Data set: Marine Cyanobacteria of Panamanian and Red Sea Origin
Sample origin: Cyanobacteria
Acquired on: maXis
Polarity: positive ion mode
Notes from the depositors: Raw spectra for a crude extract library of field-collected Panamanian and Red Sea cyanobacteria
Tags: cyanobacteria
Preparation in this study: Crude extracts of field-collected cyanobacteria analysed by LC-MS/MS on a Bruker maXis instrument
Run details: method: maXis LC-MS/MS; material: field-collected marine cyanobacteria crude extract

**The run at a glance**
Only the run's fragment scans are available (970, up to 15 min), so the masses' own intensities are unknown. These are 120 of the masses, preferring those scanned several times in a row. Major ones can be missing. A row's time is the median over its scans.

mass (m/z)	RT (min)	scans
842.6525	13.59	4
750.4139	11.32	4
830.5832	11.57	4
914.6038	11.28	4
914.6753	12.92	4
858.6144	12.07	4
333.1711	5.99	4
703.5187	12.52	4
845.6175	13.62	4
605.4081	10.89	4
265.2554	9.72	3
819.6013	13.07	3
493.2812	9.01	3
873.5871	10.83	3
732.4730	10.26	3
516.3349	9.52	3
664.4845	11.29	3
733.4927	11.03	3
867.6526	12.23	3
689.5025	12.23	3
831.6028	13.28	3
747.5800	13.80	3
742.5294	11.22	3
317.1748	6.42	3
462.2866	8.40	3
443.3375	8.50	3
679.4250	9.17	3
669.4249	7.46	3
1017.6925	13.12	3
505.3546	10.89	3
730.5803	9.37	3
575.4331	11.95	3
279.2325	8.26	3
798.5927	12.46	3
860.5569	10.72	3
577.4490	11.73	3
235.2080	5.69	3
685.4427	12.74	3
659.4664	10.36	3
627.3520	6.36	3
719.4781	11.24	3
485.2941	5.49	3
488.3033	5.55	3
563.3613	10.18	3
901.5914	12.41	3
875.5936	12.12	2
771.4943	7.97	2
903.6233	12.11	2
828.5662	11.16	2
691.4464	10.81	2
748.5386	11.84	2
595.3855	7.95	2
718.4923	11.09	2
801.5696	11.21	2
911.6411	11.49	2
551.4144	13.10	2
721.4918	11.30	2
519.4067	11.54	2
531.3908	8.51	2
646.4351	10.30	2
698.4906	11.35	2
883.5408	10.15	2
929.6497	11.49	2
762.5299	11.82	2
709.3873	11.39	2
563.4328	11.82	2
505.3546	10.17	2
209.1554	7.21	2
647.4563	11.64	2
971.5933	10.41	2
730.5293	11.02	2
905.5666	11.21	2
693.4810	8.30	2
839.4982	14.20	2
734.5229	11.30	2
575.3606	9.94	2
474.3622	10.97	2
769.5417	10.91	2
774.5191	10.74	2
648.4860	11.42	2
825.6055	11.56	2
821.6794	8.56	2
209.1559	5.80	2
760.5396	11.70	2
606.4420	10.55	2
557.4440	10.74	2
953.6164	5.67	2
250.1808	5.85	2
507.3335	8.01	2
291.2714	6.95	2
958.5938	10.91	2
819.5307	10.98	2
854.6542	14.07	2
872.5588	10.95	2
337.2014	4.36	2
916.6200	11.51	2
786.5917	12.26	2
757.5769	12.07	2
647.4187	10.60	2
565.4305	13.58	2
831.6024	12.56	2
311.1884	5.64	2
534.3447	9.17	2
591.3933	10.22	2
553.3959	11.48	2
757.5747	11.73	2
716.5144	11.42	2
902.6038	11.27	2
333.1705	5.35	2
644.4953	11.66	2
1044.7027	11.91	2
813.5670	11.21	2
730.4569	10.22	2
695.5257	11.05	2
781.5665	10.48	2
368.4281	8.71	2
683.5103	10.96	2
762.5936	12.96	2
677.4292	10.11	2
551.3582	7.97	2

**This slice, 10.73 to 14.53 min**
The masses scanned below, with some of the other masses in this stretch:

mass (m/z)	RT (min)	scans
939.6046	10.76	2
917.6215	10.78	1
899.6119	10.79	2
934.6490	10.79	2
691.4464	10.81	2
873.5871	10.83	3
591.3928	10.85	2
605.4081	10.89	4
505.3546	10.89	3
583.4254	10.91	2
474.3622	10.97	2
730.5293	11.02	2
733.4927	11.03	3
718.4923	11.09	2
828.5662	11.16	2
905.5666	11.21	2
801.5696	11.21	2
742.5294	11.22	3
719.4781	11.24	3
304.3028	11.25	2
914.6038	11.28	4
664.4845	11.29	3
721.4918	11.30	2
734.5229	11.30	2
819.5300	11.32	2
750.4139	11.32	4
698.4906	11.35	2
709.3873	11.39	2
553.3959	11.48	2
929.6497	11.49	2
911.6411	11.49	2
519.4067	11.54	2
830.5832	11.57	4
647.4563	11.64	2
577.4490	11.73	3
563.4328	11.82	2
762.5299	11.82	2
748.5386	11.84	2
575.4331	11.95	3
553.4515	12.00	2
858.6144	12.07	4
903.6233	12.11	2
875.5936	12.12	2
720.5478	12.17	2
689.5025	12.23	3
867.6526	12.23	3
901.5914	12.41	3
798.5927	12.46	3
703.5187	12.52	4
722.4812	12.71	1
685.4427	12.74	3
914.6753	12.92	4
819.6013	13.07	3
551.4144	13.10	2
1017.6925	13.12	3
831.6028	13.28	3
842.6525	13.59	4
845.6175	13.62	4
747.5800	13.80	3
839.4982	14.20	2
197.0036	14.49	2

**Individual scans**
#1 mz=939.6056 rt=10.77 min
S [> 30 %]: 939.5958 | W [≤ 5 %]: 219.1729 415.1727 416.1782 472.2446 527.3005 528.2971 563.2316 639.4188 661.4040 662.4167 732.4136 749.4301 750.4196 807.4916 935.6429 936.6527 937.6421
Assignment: Tentative composition C56H84NaO10+. Another ion of the same compound would help confirm this.

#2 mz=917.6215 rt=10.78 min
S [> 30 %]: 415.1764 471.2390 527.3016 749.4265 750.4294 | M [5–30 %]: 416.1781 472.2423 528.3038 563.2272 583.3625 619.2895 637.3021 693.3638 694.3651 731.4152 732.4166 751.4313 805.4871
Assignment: [M+H]+ of C56H84O10; a weak lead is CC(C)(C)c1cc(CCC(=O)OCC(CO)(COC(=O)CCc2cc(C(C)(C)C)c(O)c(C(C)(C)C)c2)COC(=O)CCc2cc(C(C)(C)C)c(O)c(C(C)(C)C)c2)cc(C(C)(C)C)c1O or something close to it.
Chance of each structure for C56H84O10 [M+H]+:
0.39 CC(C)(C)c1cc(CCC(=O)OCC(CO)(COC(=O)CCc2cc(C(C)(C)C)c(O)c(C(C)(C)C)c2)COC(=O)CCc2cc(C(C)(C)C)c(O)c(C(C)(C)C)c2)cc(C(C)(C)C)c1O
0.61 other
Peak assignments:
415.1764 C23H27O7+
471.2390 C27H35O7+
527.3016 C31H43O7+
563.2272 C32H35O9+
583.3625 C35H51O7+
619.2895 C36H43O9+
637.3021 C36H45O10+
693.3638 C40H53O10+
731.4152 C44H59O9+
749.4265 C44H61O10+
805.4871 C48H69O10+

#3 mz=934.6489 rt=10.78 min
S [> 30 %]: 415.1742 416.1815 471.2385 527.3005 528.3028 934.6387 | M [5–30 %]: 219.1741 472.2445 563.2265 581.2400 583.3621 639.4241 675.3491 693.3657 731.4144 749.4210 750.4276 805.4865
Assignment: Elutes with scan 2, and the two masses fit one molecule, C56H84O10, as [M+H]+ there and [M+NH4]+ here. So this ion is probably C56H88NO10+.
Peak assignments:
219.1741 C15H23O+
471.2385 C27H35O7+
527.3005 C31H43O7+
581.2400 C32H37O10+
583.3621 C35H51O7+
639.4241 C39H59O7+
693.3657 C40H53O10+
749.4210 C44H61O10+
750.4276 C43H60NO10+
805.4865 C48H69O10+
934.6387 C56H88NO10+ precursor

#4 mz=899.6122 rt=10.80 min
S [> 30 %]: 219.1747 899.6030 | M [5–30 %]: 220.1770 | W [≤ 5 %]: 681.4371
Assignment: Comes out with scan 2, and together they fit one molecule, C56H84O10, as [M+H]+ there and [M+H-H2O]+ here. The ion is then C56H83O9+.
Chance of each structure for C56H84O10 [M+H-H2O]+:
0.32 CC(C)(C)c1cc(CCC(=O)OCC(CO)(COC(=O)CCc2cc(C(C)(C)C)c(O)c(C(C)(C)C)c2)COC(=O)CCc2cc(C(C)(C)C)c(O)c(C(C)(C)C)c2)cc(C(C)(C)C)c1O
0.68 other
Peak assignments:
219.1747 C15H23O+
681.4371 C41H61O8+
899.6030 C56H83O9+ precursor

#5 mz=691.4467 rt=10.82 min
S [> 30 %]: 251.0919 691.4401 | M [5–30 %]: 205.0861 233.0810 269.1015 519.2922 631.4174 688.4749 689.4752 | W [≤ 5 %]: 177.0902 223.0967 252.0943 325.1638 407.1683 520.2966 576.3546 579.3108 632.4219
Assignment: Tentative composition C37H64NaO10+.
Peak assignments:
205.0861 C12H13O3+
407.1683 C19H28NaO8+
519.2922 C27H44NaO8+
579.3108 C29H48NaO10+
631.4174 C35H60NaO8+
691.4401 C37H64NaO10+ precursor

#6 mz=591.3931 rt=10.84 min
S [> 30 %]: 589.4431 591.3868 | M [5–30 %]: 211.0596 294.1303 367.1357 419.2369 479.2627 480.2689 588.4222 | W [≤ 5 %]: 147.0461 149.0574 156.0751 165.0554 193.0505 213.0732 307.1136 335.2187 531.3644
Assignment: Tentative composition C32H56NaO8+.

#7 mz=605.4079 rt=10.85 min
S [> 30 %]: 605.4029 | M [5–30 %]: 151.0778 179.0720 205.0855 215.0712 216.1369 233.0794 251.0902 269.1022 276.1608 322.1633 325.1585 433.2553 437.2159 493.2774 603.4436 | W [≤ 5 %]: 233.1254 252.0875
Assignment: Tentative composition C33H58NaO8+. A better scan would help confirm this.
Peak assignments:
179.0720 C10H11O3+
215.0712 C13H11O3+
433.2553 C23H38NaO6+
437.2159 C21H34NaO8+
493.2774 C25H42NaO8+
605.4029 C33H58NaO8+ precursor

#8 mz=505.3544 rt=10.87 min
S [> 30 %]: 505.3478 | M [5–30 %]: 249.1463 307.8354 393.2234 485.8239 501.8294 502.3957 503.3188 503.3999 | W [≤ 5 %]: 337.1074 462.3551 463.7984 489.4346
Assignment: Tentative composition C30H49O6+. A better scan would help confirm this.

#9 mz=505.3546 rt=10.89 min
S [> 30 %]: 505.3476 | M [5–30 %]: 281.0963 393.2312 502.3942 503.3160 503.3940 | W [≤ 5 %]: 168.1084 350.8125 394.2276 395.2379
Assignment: Tentative composition C30H49O6+. A better scan would help confirm this.

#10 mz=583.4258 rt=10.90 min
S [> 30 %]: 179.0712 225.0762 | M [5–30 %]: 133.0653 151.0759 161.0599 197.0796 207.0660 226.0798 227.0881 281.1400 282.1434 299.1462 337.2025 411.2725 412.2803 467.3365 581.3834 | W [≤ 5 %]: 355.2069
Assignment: Tentative composition C33H59O8+. Another ion of the same compound would help confirm this.
Peak assignments:
133.0653 C9H9O+
151.0759 C9H11O2+
161.0599 C10H9O2+
179.0712 C10H11O3+
197.0796 C10H13O4+
207.0660 C11H11O4+
225.0762 C11H13O5+
227.0881 C18H11+
281.1400 C15H21O5+
337.2025 C19H29O5+
411.2725 C23H39O6+
467.3365 C27H47O6+

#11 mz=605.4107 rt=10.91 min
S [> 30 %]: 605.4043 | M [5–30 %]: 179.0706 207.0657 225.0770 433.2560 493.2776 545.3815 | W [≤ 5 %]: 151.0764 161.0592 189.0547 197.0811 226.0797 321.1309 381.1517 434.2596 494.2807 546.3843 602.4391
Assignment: Tentative composition C33H58NaO8+.
Peak assignments:
151.0764 C9H11O2+
179.0706 C10H11O3+
189.0547 C11H9O3+
197.0811 C10H13O4+
207.0657 C11H11O4+
225.0770 C11H13O5+
381.1517 C17H26NaO8+
433.2560 C23H38NaO6+
493.2776 C25H42NaO8+
545.3815 C31H54NaO6+
605.4043 C33H58NaO8+ precursor

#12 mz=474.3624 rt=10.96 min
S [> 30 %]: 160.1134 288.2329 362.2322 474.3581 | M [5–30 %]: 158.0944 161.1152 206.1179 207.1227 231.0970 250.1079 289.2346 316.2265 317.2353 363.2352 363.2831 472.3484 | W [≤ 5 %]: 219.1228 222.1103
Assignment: Tentative composition C29H48NO4+. Likely class: Piperidines.
Peak assignments:
160.1134 C11H14N+
206.1179 C12H16NO2+
222.1103 C12H16NO3+
250.1079 C13H16NO4+
288.2329 C19H30NO+
316.2265 C20H30NO2+
362.2322 C21H32NO4+
474.3581 C29H48NO4+ precursor

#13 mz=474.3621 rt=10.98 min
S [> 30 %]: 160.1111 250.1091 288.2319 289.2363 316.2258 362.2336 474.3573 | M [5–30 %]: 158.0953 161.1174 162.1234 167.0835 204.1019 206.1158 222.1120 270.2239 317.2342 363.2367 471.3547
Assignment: Tentative composition C29H48NO4+.
Peak assignments:
158.0953 C11H12N+
160.1111 C11H14N+
204.1019 C12H14NO2+
206.1158 C12H16NO2+
222.1120 C12H16NO3+
250.1091 C13H16NO4+
270.2239 C19H28N+
288.2319 C19H30NO+
316.2258 C20H30NO2+
362.2336 C21H32NO4+
474.3573 C29H48NO4+ precursor

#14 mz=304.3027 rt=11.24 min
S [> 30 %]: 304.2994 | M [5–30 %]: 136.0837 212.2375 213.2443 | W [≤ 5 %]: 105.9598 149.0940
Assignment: [M]+ of C21H38N; a weak lead is Benzododecinium, CCCCCCCCCCCC[N+](C)(C)Cc1ccccc1 or something close to it.
Chance of each structure for C21H38N [M]+:
0.48 Benzododecinium, CCCCCCCCCCCC[N+](C)(C)Cc1ccccc1
0.52 other
Peak assignments:
212.2375 C14H30N+
304.2994 C21H38N+ precursor

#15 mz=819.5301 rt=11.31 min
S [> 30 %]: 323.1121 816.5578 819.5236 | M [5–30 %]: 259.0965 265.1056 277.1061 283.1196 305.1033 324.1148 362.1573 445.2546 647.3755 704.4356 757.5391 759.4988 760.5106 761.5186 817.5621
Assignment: C44H76NaO12+; most likely C44H76O12 as [M+Na]+. No structure assigned.
Peak assignments:
283.1196 C14H19O6+
647.3755 C34H56NaO10+
759.4988 C42H72NaO10+
819.5236 C44H76NaO12+ precursor

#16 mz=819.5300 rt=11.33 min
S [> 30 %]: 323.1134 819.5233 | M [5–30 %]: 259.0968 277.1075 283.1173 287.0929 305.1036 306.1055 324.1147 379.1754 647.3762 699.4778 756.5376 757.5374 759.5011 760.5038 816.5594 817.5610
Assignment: C44H76NaO12+; most likely C44H76O12 as [M+Na]+. No structure assigned.
Peak assignments:
287.0929 C16H15O5+
305.1036 C16H17O6+
647.3762 C34H56NaO10+
759.5011 C42H72NaO10+
819.5233 C44H76NaO12+ precursor

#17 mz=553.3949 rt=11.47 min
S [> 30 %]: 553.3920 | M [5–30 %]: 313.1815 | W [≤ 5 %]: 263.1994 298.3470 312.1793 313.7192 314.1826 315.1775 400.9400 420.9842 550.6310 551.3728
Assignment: Tentative composition C30H58NaO5S+.
Chance of each structure for C30H58O5S [M+Na]+:
0.35 Didodecyl 3,3'-sulphinylbispropionate, CCCCCCCCCCCCOC(=O)CC[S+]([O-])CCC(=O)OCCCCCCCCCCCC
0.65 other

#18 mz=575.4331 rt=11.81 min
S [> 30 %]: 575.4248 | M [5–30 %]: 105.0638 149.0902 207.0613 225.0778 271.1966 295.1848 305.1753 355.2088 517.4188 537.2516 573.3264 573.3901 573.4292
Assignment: Tentative composition C33H60NaO6+. A better scan would help confirm this.

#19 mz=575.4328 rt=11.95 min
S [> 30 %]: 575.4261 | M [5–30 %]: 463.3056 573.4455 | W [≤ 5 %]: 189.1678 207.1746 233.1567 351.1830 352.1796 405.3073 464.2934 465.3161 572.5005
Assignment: Tentative composition C33H60NaO6+. A better scan would help confirm this.

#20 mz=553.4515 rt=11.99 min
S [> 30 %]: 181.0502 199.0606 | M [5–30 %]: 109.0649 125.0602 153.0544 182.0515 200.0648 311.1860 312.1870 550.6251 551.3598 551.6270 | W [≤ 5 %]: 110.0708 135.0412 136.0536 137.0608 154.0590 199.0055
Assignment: C33H61O6+; most likely C33H60O6 as [M+H]+. No structure assigned. A better scan would help confirm this.
Chance of each structure for C33H60O6 [M+H]+:
0.15 tris(2-ethylhexyl) cyclohexane-1,2,4-tricarboxylate, CCCCC(CC)COC(=O)C1CCC(C(=O)OCC(CC)CCCC)C(C(=O)OCC(CC)CCCC)C1
0.11 tris(2-ethylhexyl) cyclohexane-1,2,3-tricarboxylate, CCCCC(CC)COC(=O)C1CCCC(C(=O)OCC(CC)CCCC)C1C(=O)OCC(CC)CCCC
0.05 trioctyl cyclohexane-1,3,5-tricarboxylate, CCCCCCCCOC(=O)C1CC(C(=O)OCCCCCCCC)CC(C(=O)OCCCCCCCC)C1
0.03 tris(2-ethylhexyl) cyclohexane-1,3,5-tricarboxylate, CCCCC(CC)COC(=O)C1CC(C(=O)OCC(CC)CCCC)CC(C(=O)OCC(CC)CCCC)C1
0.03 tris(6-methylheptyl) cyclohexane-1,3,5-tricarboxylate, CC(C)CCCCCOC(=O)C1CC(C(=O)OCCCCCC(C)C)CC(C(=O)OCCCCCC(C)C)C1
0.63 other
Peak assignments:
109.0649 C7H9O+
125.0602 C7H9O2+
153.0544 C8H9O3+
181.0502 C9H9O4+
199.0606 C9H11O5+
311.1860 C17H27O5+

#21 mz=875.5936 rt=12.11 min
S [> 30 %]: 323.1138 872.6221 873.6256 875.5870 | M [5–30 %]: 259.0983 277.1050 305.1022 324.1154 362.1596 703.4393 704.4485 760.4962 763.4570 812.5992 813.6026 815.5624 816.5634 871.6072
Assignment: Tentative composition C48H84NaO12+.
Peak assignments:
259.0983 C15H15O4+
703.4393 C38H64NaO10+
763.4570 C40H68NaO12+
815.5624 C46H80NaO10+
875.5870 C48H84NaO12+ precursor

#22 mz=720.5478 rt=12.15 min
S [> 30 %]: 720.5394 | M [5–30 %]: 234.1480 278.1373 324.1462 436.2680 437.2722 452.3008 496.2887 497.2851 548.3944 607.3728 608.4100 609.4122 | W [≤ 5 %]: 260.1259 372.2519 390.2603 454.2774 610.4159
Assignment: Tentative composition C39H77NO8P+. The selected precursor is its M+2 isotope peak.

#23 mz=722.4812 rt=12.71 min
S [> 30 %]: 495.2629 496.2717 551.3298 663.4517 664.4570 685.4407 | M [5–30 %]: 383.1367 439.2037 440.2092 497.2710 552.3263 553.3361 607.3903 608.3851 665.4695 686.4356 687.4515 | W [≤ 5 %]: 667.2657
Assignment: Tentative composition C44H69NO5P+.
Peak assignments:
383.1367 C22H24O4P+
439.2037 C26H32O4P+
495.2629 C30H40O4P+
551.3298 C34H48O4P+
552.3263 C33H47NO4P+
607.3903 C38H56O4P+
608.3851 C37H55NO4P+
663.4517 C42H64O4P+
664.4570 C41H63NO4P+
665.4695 C42H66O4P+
687.4515 C44H64O4P+

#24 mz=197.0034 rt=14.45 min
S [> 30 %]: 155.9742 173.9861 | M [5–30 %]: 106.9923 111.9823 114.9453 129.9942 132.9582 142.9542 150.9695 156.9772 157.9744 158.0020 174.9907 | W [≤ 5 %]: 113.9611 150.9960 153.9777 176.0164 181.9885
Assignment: Reads as inorganic or metal-containing ion.

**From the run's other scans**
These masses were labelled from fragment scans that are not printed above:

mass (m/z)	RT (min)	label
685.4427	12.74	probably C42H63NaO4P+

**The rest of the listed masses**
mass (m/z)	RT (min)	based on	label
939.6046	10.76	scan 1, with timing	probably [M+Na]+ of the molecule that gives 917.6215 (C56H84O10), usually a lab contaminant
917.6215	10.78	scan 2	tentatively CC(C)(C)c1cc(CCC(=O)OCC(CO)(COC(=O)CCc2cc(C(C)(C)C)c(O)c(C(C)(C)C)c2)COC(=O)CCc2cc(C(C)(C)C)c(O)c(C(C)(C)C)c2)cc(C(C)(C)C)c1O or an isomer, C56H84O10 [M+H]+, usually a lab contaminant
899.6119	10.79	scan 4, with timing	probably [M+H-H2O]+ of the molecule that gives 917.6215 (C56H84O10), usually a lab contaminant
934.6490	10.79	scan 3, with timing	probably [M+NH4]+ of the molecule that gives 917.6215 (C56H84O10), usually a lab contaminant
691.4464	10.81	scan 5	tentatively C37H64NaO10+
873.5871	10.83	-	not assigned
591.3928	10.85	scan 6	tentatively C32H56NaO8+
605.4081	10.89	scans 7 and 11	tentatively C33H58NaO8+
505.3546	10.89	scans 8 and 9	tentatively C30H49O6+
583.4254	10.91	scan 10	tentatively C33H59O8+
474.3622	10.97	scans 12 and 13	tentatively C29H48NO4+
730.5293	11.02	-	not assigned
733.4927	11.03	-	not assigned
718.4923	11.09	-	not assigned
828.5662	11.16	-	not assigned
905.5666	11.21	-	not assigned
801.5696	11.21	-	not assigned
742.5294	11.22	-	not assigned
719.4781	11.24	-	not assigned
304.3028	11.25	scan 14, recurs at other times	tentatively Benzododecinium or an isomer, C21H38N [M]+, usually a lab contaminant (perhaps background, or a peak's tail)
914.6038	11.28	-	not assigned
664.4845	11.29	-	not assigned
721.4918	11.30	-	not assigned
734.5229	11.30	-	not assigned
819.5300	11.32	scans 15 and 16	probably C44H76O12 [M+Na]+
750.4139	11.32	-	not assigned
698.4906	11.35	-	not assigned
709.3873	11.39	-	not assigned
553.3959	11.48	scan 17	tentatively C30H58NaO5S+
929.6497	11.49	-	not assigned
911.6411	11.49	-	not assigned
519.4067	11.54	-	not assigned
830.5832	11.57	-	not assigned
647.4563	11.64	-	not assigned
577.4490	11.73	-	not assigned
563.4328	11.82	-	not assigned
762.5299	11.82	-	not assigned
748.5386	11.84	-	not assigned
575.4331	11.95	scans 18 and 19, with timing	probably [M+Na]+ of the molecule that gives 553.4515 (C33H60O6)
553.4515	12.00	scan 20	probably C33H60O6 [M+H]+
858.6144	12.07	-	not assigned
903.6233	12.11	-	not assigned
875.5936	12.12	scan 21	tentatively C48H84NaO12+
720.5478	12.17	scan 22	perhaps an isotope peak of C39H77NO8P+
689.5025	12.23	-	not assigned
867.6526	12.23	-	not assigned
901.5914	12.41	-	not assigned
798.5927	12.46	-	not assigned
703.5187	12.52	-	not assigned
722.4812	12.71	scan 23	tentatively C44H69NO5P+
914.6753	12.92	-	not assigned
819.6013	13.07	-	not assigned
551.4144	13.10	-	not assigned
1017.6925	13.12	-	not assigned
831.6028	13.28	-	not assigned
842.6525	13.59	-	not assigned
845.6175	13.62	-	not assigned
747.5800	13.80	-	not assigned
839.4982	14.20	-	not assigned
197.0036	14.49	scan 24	probably an inorganic or metal-containing ion

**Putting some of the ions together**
- At 10.78 min, 4 masses probably come from one molecule, tentatively CC(C)(C)c1cc(CCC(=O)OCC(CO)(COC(=O)CCc2cc(C(C)(C)C)c(O)c(C(C)(C)C)c2)COC(=O)CCc2cc(C(C)(C)C)c(O)c(C(C)(C)C)c2)cc(C(C)(C)C)c1O or an isomer (C56H84O10), usually a lab contaminant: 917.6215 [M+H]+, 939.6046 [M+Na]+, 934.6490 [M+NH4]+ and 899.6119 [M+H-H2O]+.
- At 12.00 min, 2 masses probably come from one molecule, C33H60O6: 553.4515 [M+H]+ and 575.4331 [M+Na]+.